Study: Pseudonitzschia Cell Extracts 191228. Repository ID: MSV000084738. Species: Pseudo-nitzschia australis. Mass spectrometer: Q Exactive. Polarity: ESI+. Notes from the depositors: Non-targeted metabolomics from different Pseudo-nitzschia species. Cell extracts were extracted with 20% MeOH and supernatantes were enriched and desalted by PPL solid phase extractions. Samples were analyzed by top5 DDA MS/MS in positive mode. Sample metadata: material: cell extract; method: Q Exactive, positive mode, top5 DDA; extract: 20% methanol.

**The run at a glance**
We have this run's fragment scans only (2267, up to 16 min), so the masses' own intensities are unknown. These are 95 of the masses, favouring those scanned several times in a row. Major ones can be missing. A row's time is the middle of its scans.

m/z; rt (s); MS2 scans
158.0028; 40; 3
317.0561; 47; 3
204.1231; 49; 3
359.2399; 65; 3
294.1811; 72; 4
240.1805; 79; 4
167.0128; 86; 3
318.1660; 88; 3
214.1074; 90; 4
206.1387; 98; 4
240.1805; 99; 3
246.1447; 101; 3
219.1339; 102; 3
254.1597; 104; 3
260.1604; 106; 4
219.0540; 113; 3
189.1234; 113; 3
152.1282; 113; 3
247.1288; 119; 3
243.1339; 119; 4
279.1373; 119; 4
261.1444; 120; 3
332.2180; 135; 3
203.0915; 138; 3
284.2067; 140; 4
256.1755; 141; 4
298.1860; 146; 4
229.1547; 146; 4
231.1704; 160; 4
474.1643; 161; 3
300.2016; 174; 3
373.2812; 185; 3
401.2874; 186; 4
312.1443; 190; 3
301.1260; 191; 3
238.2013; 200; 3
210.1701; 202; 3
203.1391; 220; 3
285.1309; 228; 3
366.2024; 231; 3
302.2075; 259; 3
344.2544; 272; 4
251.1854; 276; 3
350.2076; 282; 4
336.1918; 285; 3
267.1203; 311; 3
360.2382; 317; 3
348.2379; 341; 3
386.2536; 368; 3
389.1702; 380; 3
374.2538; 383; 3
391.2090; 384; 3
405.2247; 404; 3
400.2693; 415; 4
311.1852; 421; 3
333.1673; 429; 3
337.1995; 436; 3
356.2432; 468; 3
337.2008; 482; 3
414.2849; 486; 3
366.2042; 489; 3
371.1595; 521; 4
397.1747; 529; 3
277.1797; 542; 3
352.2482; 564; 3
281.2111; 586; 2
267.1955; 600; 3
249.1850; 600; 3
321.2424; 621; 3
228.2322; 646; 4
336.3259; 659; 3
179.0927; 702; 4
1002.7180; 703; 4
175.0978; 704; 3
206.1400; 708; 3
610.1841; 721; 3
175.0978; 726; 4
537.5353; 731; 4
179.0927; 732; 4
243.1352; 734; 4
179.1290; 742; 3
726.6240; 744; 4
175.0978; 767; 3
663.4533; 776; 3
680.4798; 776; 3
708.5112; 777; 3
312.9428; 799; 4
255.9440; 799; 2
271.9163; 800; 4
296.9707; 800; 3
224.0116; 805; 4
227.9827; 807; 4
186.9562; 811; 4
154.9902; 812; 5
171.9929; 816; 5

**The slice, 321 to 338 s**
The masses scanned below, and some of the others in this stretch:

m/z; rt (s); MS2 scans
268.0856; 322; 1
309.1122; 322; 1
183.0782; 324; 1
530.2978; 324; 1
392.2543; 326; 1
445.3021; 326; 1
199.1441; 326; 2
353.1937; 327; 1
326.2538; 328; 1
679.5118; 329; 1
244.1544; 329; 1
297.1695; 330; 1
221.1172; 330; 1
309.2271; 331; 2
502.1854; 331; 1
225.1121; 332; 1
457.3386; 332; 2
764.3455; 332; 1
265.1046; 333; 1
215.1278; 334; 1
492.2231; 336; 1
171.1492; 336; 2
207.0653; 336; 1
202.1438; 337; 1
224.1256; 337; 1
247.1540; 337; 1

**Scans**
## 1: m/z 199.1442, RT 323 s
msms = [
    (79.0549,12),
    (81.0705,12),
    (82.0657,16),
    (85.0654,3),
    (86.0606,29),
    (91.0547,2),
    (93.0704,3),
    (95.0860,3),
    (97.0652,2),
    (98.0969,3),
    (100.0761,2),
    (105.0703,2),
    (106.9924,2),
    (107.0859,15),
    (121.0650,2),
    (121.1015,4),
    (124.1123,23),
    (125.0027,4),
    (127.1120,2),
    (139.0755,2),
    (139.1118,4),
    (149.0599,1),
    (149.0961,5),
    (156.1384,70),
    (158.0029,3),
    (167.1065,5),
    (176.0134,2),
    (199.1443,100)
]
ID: Ion C10H19N2O2+, likely [M+H]+ of C10H18N2O2; structure open.
Annotated peaks:
79.0549 = C6H7+
81.0705 = C6H9+
82.0657 = C5H8N+
86.0606 = C4H8NO+
93.0704 = C7H9+
107.0859 = C8H11+ (C2H8N2O2 lost)
121.1015 = C9H13+ (CH6N2O2 lost)
124.1123 = C8H14N+ (C2H5NO2 lost)
139.1118 = C9H15O+ (CH4N2O lost)
156.1384 = C9H18NO+ (HNCO lost)
199.1443 = C10H19N2O2+ precursor

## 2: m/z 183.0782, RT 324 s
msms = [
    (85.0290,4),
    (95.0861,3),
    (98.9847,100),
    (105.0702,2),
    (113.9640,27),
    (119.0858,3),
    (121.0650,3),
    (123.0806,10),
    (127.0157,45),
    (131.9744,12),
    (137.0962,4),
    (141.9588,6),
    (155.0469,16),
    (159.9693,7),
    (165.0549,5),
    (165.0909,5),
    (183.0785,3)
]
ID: [M+H]+ of C6H15O4P: Triethyl phosphate, CCOP(=O)(OCC)OCC. Likely class: Organic phosphoric acids and derivatives.
Chance of each structure for C6H15O4P [M+H]+:
Triethyl phosphate, CCOP(=O)(OCC)OCC: 0.95
not listed: 0.05
Annotated peaks:
98.9847 = H4O4P+ (C6H12 lost)
127.0157 = C2H8O4P+ (C4H8 lost)
155.0469 = C4H12O4P+ (C2H4 lost)
183.0785 = C6H16O4P+ precursor

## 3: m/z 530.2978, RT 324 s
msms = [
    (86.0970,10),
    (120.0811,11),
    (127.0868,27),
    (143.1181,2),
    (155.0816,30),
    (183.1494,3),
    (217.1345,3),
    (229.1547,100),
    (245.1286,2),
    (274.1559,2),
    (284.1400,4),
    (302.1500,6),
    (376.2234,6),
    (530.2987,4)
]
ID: Ion C27H40N5O6+, likely [M+H]+ of C27H39N5O6; structure open. Likely class: Polypeptides.
Chance of each structure for C27H39N5O6 [M+H]+:
CCC(C)C(NC(=O)C1CCCN1C(=O)C(Cc1ccccc1)NC(=O)C1CCCN1C(=O)CN)C(=O)O: 0.49
CC(C)CC(NC(=O)C1CCCN1C(=O)C(Cc1ccccc1)NC(=O)C1CCCN1C(=O)CN)C(=O)O: 0.21
not listed: 0.30
Annotated peaks:
86.0970 = C5H12N+
120.0811 = C8H10N+
127.0868 = C6H11N2O+
155.0816 = C7H11N2O2+
229.1547 = C11H21N2O3+
284.1400 = C16H18N3O2+
302.1500 = C16H20N3O3+
376.2234 = C20H30N3O4+
530.2987 = C27H40N5O6+ precursor

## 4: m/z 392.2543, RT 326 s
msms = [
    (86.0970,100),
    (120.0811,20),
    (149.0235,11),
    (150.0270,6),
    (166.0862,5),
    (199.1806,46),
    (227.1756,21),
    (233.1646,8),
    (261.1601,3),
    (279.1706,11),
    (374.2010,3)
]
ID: Tentatively Leu-Leu-Phe, CC(C)CC(N)C(=O)NC(CC(C)C)C(=O)NC(Cc1ccccc1)C(=O)O or a related isomer (C21H33N3O4, [M+H]+). Likely class: Polypeptides.
Chance of each structure for C21H33N3O4 [M+H]+:
Leu-Leu-Phe, CC(C)CC(N)C(=O)NC(CC(C)C)C(=O)NC(Cc1ccccc1)C(=O)O: 0.21
Ile-Leu-Phe, CCC(C)C(N)C(=O)NC(CC(C)C)C(=O)NC(Cc1ccccc1)C(=O)O: 0.05
Leu-Ile-Phe, CCC(C)C(NC(=O)C(N)CC(C)C)C(=O)NC(Cc1ccccc1)C(=O)O: 0.05
Ile-Ile-Phe, CCC(C)C(N)C(=O)NC(C(=O)NC(Cc1ccccc1)C(=O)O)C(C)CC: 0.04
not listed: 0.65
Annotated peaks:
86.0970 = C5H12N+
120.0811 = C8H10N+
149.0235 = C8H5O3+
166.0862 = C9H12NO2+
199.1806 = C11H23N2O+
227.1756 = C12H23N2O2+
233.1646 = C14H21N2O+
279.1706 = C15H23N2O3+

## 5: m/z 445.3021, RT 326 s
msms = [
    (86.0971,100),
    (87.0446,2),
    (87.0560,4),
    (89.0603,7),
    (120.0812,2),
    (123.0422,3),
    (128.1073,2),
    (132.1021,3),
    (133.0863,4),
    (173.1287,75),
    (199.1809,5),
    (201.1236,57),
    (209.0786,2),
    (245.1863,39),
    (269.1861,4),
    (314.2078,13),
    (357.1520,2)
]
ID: Ion C21H41N4O6+, likely [M+H]+ of C21H40N4O6; structure open.
Annotated peaks:
86.0971 = C5H12N+
87.0560 = C3H7N2O+
173.1287 = C8H17N2O2+
199.1809 = C11H23N2O+
201.1236 = C9H17N2O3+
245.1863 = C12H25N2O3+
269.1861 = C14H25N2O3+
314.2078 = C15H28N3O4+

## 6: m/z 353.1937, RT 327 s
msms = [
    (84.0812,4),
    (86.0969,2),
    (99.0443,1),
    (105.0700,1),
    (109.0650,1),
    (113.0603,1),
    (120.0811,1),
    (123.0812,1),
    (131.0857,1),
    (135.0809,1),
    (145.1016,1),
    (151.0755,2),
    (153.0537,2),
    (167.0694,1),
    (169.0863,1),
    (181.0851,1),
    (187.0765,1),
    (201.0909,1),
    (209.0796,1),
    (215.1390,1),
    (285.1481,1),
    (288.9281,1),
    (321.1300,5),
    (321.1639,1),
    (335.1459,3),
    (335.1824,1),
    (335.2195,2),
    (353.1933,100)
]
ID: Low-mass fragments fit 169.0863 C9H13O3+, 145.1016 C11H13+, 135.0809 C9H11O+, 131.0857 C10H11+, 123.0812 C8H11O+, 120.0811 C8H10N+, 113.0603 C6H9O2+, 109.0650 C7H9O+, 105.0700 C8H9+, 99.0443 C5H7O2+, 86.0969 C5H12N+, 84.0812 C5H10N+. Commonly read as 120.0811 (phenylalanine immonium), 86.0969 (leucine or isoleucine immonium), 84.0812 (lysine or pipecolate immonium), though other structures fit. No formula scored well. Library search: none.

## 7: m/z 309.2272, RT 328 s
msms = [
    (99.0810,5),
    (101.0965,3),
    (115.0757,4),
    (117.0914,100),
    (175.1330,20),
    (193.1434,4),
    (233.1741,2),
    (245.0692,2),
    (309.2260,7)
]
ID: Composition C15H33O6+; not identified further. Likely class: Organooxygen compounds.
Annotated peaks:
99.0810 = C6H11O+
115.0757 = C6H11O2+
117.0914 = C6H13O2+
175.1330 = C9H19O3+
309.2260 = C15H33O6+ precursor

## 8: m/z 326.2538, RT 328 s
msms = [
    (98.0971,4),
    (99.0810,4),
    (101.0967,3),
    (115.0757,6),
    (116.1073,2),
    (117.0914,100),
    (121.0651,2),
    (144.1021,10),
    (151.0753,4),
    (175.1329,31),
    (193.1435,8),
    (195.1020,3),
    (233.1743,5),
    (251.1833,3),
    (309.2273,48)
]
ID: Tentatively PPG (5), CC(O)COC(C)COC(C)COC(C)COC(C)CO or a related isomer (C15H32O6, [M+NH4]+). Likely class: Organooxygen compounds.
Chance of each structure for C15H32O6 [M+NH4]+:
PPG (5), CC(O)COC(C)COC(C)COC(C)COC(C)CO: 0.33
OCCCOCCCOCCCOCCCOCCCO: 0.22
CC(O)COCC(C)OCC(C)OCC(C)OCC(C)O (in silico): 0.06
CC(O)COC(C)COCC(C)OCC(C)OCC(C)O: 0.04
CC(O)COCC(C)OC(C)COCC(C)OC(C)CO: 0.03
not listed: 0.32
Annotated peaks:
115.0757 = C6H11O2+
117.0914 = C6H13O2+
175.1329 = C9H19O3+
193.1435 = C9H21O4+
233.1743 = C12H25O4+
309.2273 = C15H33O6+ (NH3 lost)

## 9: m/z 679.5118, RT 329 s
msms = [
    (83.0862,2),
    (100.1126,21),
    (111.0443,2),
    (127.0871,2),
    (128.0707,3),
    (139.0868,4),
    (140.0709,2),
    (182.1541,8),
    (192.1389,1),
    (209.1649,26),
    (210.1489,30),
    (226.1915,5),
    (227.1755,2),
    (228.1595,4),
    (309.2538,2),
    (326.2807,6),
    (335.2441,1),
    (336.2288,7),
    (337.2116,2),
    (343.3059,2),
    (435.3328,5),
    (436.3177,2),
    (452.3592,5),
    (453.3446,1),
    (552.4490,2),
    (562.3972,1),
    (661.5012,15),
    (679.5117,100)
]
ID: Tentatively O=C1CCCCC(=O)NCCCCCCNC(=O)CCCCC(=O)NCCCCCCNC(=O)CCCCC(=O)NCCCCCCN1 or a related isomer (C36H66N6O6, [M+H]+). Likely class: Lactams.
Chance of each structure for C36H66N6O6 [M+H]+:
O=C1CCCCC(=O)NCCCCCCNC(=O)CCCCC(=O)NCCCCCCNC(=O)CCCCC(=O)NCCCCCCN1: 0.35
not listed: 0.65
Annotated peaks:
83.0862 = C6H11+
100.1126 = C6H14N+
111.0443 = C6H7O2+
127.0871 = C6H11N2O+
128.0707 = C6H10NO2+
139.0868 = C7H11N2O+
140.0709 = C7H10NO2+
182.1541 = C11H20NO+
209.1649 = C12H21N2O+
210.1489 = C12H20NO2+
226.1915 = C12H24N3O+
227.1755 = C12H23N2O2+
228.1595 = C12H22NO3+
309.2538 = C18H33N2O2+
326.2807 = C18H36N3O2+
336.2288 = C18H30N3O3+
435.3328 = C24H43N4O3+
436.3177 = C24H42N3O4+
452.3592 = C24H46N5O3+
453.3446 = C24H45N4O4+
552.4490 = C30H58N5O4+
562.3972 = C30H52N5O5+
661.5012 = C36H65N6O5+ (H2O lost)
679.5117 = C36H67N6O6+ precursor

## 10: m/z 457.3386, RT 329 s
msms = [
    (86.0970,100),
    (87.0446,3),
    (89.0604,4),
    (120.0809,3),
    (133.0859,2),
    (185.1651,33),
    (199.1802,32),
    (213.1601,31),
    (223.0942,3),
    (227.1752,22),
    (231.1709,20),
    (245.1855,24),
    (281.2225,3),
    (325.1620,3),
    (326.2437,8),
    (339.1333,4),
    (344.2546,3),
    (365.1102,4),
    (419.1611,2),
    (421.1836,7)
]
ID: Ion C23H45N4O5+, likely [M+H]+ of C23H44N4O5; structure open.
Annotated peaks:
86.0970 = C5H12N+
185.1651 = C10H21N2O+
199.1802 = C11H23N2O+
213.1601 = C11H21N2O2+
227.1752 = C12H23N2O2+
231.1709 = C11H23N2O3+
245.1855 = C12H25N2O3+
326.2437 = C17H32N3O3+

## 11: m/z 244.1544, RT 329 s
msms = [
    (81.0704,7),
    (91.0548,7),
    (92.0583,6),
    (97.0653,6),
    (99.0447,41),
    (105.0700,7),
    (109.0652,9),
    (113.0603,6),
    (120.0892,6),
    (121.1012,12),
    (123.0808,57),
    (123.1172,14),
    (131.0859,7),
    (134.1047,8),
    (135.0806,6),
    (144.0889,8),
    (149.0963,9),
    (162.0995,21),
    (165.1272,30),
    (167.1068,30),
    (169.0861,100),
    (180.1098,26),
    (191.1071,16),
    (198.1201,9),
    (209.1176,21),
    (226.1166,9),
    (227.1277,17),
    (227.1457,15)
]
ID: Ion formula probably C12H22NO4+. The call may need more than this one scan.
Annotated peaks:
81.0704 = C6H9+
91.0548 = C7H7+
97.0653 = C6H9O+
99.0447 = C5H7O2+
105.0700 = C8H9+
109.0652 = C7H9O+
113.0603 = C6H9O2+
121.1012 = C9H13+
123.0808 = C8H11O+
123.1172 = C9H15+
131.0859 = C10H11+
135.0806 = C9H11O+
149.0963 = C10H13O+
165.1272 = C11H17O+ (CH5NO3 lost)
167.1068 = C10H15O2+ (C2H7NO2 lost)
169.0861 = C9H13O3+ (C3H9NO lost)
191.1071 = C12H15O2+ (2 H2O + NH3 lost)
209.1176 = C12H17O3+ (H2O + NH3 lost)
227.1277 = C12H19O4+ (NH3 lost)

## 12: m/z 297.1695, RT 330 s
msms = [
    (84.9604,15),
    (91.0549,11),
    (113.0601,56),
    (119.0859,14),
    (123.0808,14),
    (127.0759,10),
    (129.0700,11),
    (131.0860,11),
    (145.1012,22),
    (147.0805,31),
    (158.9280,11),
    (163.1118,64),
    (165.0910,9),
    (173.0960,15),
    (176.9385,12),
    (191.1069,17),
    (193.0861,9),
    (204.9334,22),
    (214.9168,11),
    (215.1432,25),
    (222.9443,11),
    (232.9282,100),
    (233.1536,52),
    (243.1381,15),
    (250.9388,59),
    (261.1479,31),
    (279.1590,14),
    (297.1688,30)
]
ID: Ion formula probably C16H25O5+.
Annotated peaks:
91.0549 = C7H7+
113.0601 = C6H9O2+
119.0859 = C9H11+
123.0808 = C8H11O+
127.0759 = C7H11O2+
129.0700 = C10H9+
131.0860 = C10H11+
145.1012 = C11H13+
147.0805 = C10H11O+
163.1118 = C11H15O+
165.0910 = C10H13O2+
191.1069 = C12H15O2+
193.0861 = C11H13O3+
215.1432 = C15H19O+
233.1536 = C15H21O2+ (CH2O2 + H2O lost)
243.1381 = C16H19O2+ (3 H2O lost)
279.1590 = C16H23O4+ (H2O lost)
297.1688 = C16H25O5+ precursor

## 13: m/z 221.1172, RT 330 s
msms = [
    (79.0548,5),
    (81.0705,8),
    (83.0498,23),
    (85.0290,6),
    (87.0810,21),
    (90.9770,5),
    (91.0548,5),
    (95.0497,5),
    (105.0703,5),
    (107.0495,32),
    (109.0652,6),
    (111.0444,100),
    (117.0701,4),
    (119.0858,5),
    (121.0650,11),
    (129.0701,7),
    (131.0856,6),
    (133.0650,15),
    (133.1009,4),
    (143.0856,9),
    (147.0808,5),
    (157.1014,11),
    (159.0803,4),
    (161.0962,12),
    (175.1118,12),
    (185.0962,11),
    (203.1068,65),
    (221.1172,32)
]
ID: Composition C13H17O3+; not identified further.
Annotated peaks:
79.0548 = C6H7+
81.0705 = C6H9+
83.0498 = C5H7O+
85.0290 = C4H5O2+
87.0810 = C5H11O+
91.0548 = C7H7+
95.0497 = C6H7O+
105.0703 = C8H9+
107.0495 = C7H7O+
109.0652 = C7H9O+
111.0444 = C6H7O2+
117.0701 = C9H9+
119.0858 = C9H11+
121.0650 = C8H9O+
129.0701 = C10H9+ (C3H8O3 lost)
131.0856 = C10H11+ (C3H6O3 lost)
133.0650 = C9H9O+ (C4H8O2 lost)
133.1009 = C10H13+ (C3H4O3 lost)
143.0856 = C11H11+ (C2H6O3 lost)
147.0808 = C10H11O+ (C3H6O2 lost)
157.1014 = C12H13+ (CH2O2 + H2O lost)
159.0803 = C11H11O+ (C2H6O2 lost)
161.0962 = C11H13O+ (C2H4O2 lost)
175.1118 = C12H15O+ (CH2O2 lost)
185.0962 = C13H13O+ (2 H2O lost)
203.1068 = C13H15O2+ (H2O lost)
221.1172 = C13H17O3+ precursor

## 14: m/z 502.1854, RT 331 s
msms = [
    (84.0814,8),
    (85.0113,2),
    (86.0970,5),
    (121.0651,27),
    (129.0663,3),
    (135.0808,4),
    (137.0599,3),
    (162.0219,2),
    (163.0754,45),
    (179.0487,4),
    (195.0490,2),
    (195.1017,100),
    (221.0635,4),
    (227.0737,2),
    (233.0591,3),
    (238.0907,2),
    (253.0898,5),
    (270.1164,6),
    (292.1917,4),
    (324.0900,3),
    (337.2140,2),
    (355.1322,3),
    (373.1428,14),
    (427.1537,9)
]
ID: Neutral losses: C5H7NO3 to 373.1428. Low-mass fragments fit 121.0651 C8H9O+, 86.0970 C5H12N+, 84.0814 C5H10N+. Ranked ion formulas (unconfirmed): C21H32N3O9S+, score 0.45. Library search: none.

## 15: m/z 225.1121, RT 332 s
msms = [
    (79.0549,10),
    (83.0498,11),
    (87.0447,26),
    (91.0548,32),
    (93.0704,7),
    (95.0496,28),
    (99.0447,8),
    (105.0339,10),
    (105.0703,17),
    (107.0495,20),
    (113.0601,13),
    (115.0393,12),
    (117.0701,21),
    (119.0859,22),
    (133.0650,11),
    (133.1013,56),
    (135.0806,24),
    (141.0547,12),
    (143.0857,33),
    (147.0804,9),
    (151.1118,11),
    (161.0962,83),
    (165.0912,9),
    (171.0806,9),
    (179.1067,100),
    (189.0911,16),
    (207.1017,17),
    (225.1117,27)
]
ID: Ion C12H17O4+, likely [M+H]+ of C12H16O4; structure open.
Annotated peaks:
79.0549 = C6H7+
83.0498 = C5H7O+
87.0447 = C4H7O2+
91.0548 = C7H7+
93.0704 = C7H9+
95.0496 = C6H7O+
99.0447 = C5H7O2+
105.0339 = C7H5O+
105.0703 = C8H9+
107.0495 = C7H7O+
113.0601 = C6H9O2+
115.0393 = C5H7O3+
117.0701 = C9H9+
119.0859 = C9H11+
133.0650 = C9H9O+ (C3H8O3 lost)
133.1013 = C10H13+ (C2H4O4 lost)
135.0806 = C9H11O+ (C3H6O3 lost)
141.0547 = C7H9O3+ (C5H8O lost)
143.0857 = C11H11+
147.0804 = C10H11O+ (C2H6O3 lost)
151.1118 = C10H15O+ (C2H2O3 lost)
161.0962 = C11H13O+ (CH2O2 + H2O lost)
165.0912 = C10H13O2+ (C2H4O2 lost)
171.0806 = C12H11O+ (3 H2O lost)
179.1067 = C11H15O2+ (CH2O2 lost)
189.0911 = C12H13O2+ (2 H2O lost)
207.1017 = C12H15O3+ (H2O lost)
225.1117 = C12H17O4+ precursor

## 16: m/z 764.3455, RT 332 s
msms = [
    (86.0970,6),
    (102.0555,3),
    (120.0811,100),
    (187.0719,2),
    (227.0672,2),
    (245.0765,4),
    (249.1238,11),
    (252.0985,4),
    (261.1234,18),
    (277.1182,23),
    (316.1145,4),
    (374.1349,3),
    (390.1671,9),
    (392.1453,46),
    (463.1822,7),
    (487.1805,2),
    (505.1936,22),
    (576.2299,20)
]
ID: Low-mass fragments fit 120.0811 C8H10N+, 86.0970 C5H12N+. Commonly read as 120.0811 (phenylalanine immonium), though other structures fit. No formula scored well. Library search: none.

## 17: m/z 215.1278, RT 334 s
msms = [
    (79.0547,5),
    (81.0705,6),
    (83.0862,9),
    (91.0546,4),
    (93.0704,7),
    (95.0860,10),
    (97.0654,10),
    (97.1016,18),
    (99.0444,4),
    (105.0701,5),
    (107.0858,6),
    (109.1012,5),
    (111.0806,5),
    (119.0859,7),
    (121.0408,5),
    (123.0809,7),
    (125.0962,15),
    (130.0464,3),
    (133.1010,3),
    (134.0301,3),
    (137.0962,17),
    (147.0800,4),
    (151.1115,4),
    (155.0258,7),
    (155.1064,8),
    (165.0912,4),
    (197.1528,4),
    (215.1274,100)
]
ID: Composition C11H19O4+; not identified further.
Annotated peaks:
79.0547 = C6H7+
81.0705 = C6H9+
83.0862 = C6H11+
91.0546 = C7H7+
93.0704 = C7H9+
95.0860 = C7H11+
97.0654 = C6H9O+
97.1016 = C7H13+
99.0444 = C5H7O2+
105.0701 = C8H9+
107.0858 = C8H11+
109.1012 = C8H13+
111.0806 = C7H11O+
119.0859 = C9H11+
123.0809 = C8H11O+ (C3H8O3 lost)
125.0962 = C8H13O+ (C3H6O3 lost)
133.1010 = C10H13+
137.0962 = C9H13O+ (C2H6O3 lost)
147.0800 = C10H11O+
151.1115 = C10H15O+ (CH2O2 + H2O lost)
155.1064 = C9H15O2+ (C2H4O2 lost)
165.0912 = C10H13O2+
215.1274 = C11H19O4+ precursor

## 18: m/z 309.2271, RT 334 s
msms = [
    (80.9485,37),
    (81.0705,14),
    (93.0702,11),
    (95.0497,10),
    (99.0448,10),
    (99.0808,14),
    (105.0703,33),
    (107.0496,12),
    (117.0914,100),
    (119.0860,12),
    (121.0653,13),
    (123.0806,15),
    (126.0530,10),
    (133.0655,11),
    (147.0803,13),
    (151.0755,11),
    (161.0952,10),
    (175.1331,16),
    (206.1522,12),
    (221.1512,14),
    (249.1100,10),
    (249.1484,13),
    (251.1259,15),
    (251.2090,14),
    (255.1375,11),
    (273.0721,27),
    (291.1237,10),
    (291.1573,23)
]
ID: Appears at about the same time as scan 8, and together they fit one molecule, C15H32O6, as [M+NH4]+ there and [M+H]+ here. The ion is then C15H33O6+.
Chance of each structure for C15H32O6 [M+H]+:
PPG (5), CC(O)COC(C)COC(C)COC(C)COC(C)CO: 0.07
CC(O)COC(C)COCC(C)OCC(C)OCC(C)O: 0.03
not listed: 0.90
Annotated peaks:
81.0705 = C6H9+
93.0702 = C7H9+
95.0497 = C6H7O+
99.0448 = C5H7O2+
99.0808 = C6H11O+
105.0703 = C8H9+
107.0496 = C7H7O+
117.0914 = C6H13O2+
119.0860 = C9H11+
121.0653 = C8H9O+
123.0806 = C8H11O+
133.0655 = C9H9O+
147.0803 = C10H11O+
151.0755 = C9H11O2+
175.1331 = C9H19O3+

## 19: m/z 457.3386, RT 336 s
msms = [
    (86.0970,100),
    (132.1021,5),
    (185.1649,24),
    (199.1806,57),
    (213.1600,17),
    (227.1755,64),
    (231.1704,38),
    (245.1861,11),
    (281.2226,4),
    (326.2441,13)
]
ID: Ion C23H45N4O5+, likely [M+H]+ of C23H44N4O5; structure open.
Annotated peaks:
86.0970 = C5H12N+
132.1021 = C6H14NO2+
185.1649 = C10H21N2O+
199.1806 = C11H23N2O+
213.1600 = C11H21N2O2+
227.1755 = C12H23N2O2+
231.1704 = C11H23N2O3+
245.1861 = C12H25N2O3+
326.2441 = C17H32N3O3+

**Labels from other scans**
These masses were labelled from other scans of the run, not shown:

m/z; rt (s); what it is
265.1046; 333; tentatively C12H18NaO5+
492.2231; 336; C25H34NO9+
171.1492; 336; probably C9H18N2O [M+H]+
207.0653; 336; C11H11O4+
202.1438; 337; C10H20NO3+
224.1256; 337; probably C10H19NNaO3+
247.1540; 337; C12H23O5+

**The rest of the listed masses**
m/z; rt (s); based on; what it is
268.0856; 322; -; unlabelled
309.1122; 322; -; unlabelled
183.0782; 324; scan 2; Triethyl phosphate, C6H15O4P [M+H]+, usually a lab contaminant
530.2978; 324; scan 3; probably C27H39N5O6 [M+H]+
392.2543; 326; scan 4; tentatively Leu-Leu-Phe or an isomer, C21H33N3O4 [M+H]+
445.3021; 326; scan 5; probably C21H40N4O6 [M+H]+
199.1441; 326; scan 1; probably C10H18N2O2 [M+H]+
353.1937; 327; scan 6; unlabelled
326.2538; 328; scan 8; tentatively PPG (5) or an isomer, C15H32O6 [M+NH4]+, usually a lab contaminant
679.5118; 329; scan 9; tentatively O=C1CCCCC(=O)NCCCCCCNC(=O)CCCCC(=O)NCCCCCCNC(=O)CCCCC(=O)NCCCCCCN1 or an isomer, C36H66N6O6 [M+H]+, usually a lab contaminant
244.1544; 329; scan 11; tentatively C12H22NO4+
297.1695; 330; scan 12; tentatively C16H25O5+
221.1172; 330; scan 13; C13H17O3+
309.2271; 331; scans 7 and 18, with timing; probably [M+H]+ of the molecule that gives 326.2538 (tentatively PPG (5) or an isomer), usually a lab contaminant
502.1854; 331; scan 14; unlabelled
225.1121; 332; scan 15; probably C12H16O4 [M+H]+
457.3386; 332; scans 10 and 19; probably C23H44N4O5 [M+H]+
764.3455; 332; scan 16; unlabelled
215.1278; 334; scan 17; C11H19O4+

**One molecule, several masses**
- At 328 s, 2 masses probably come from one molecule, tentatively PPG (5) or an isomer (C15H32O6), usually a lab contaminant: 326.2538 [M+NH4]+ and 309.2271 [M+H]+.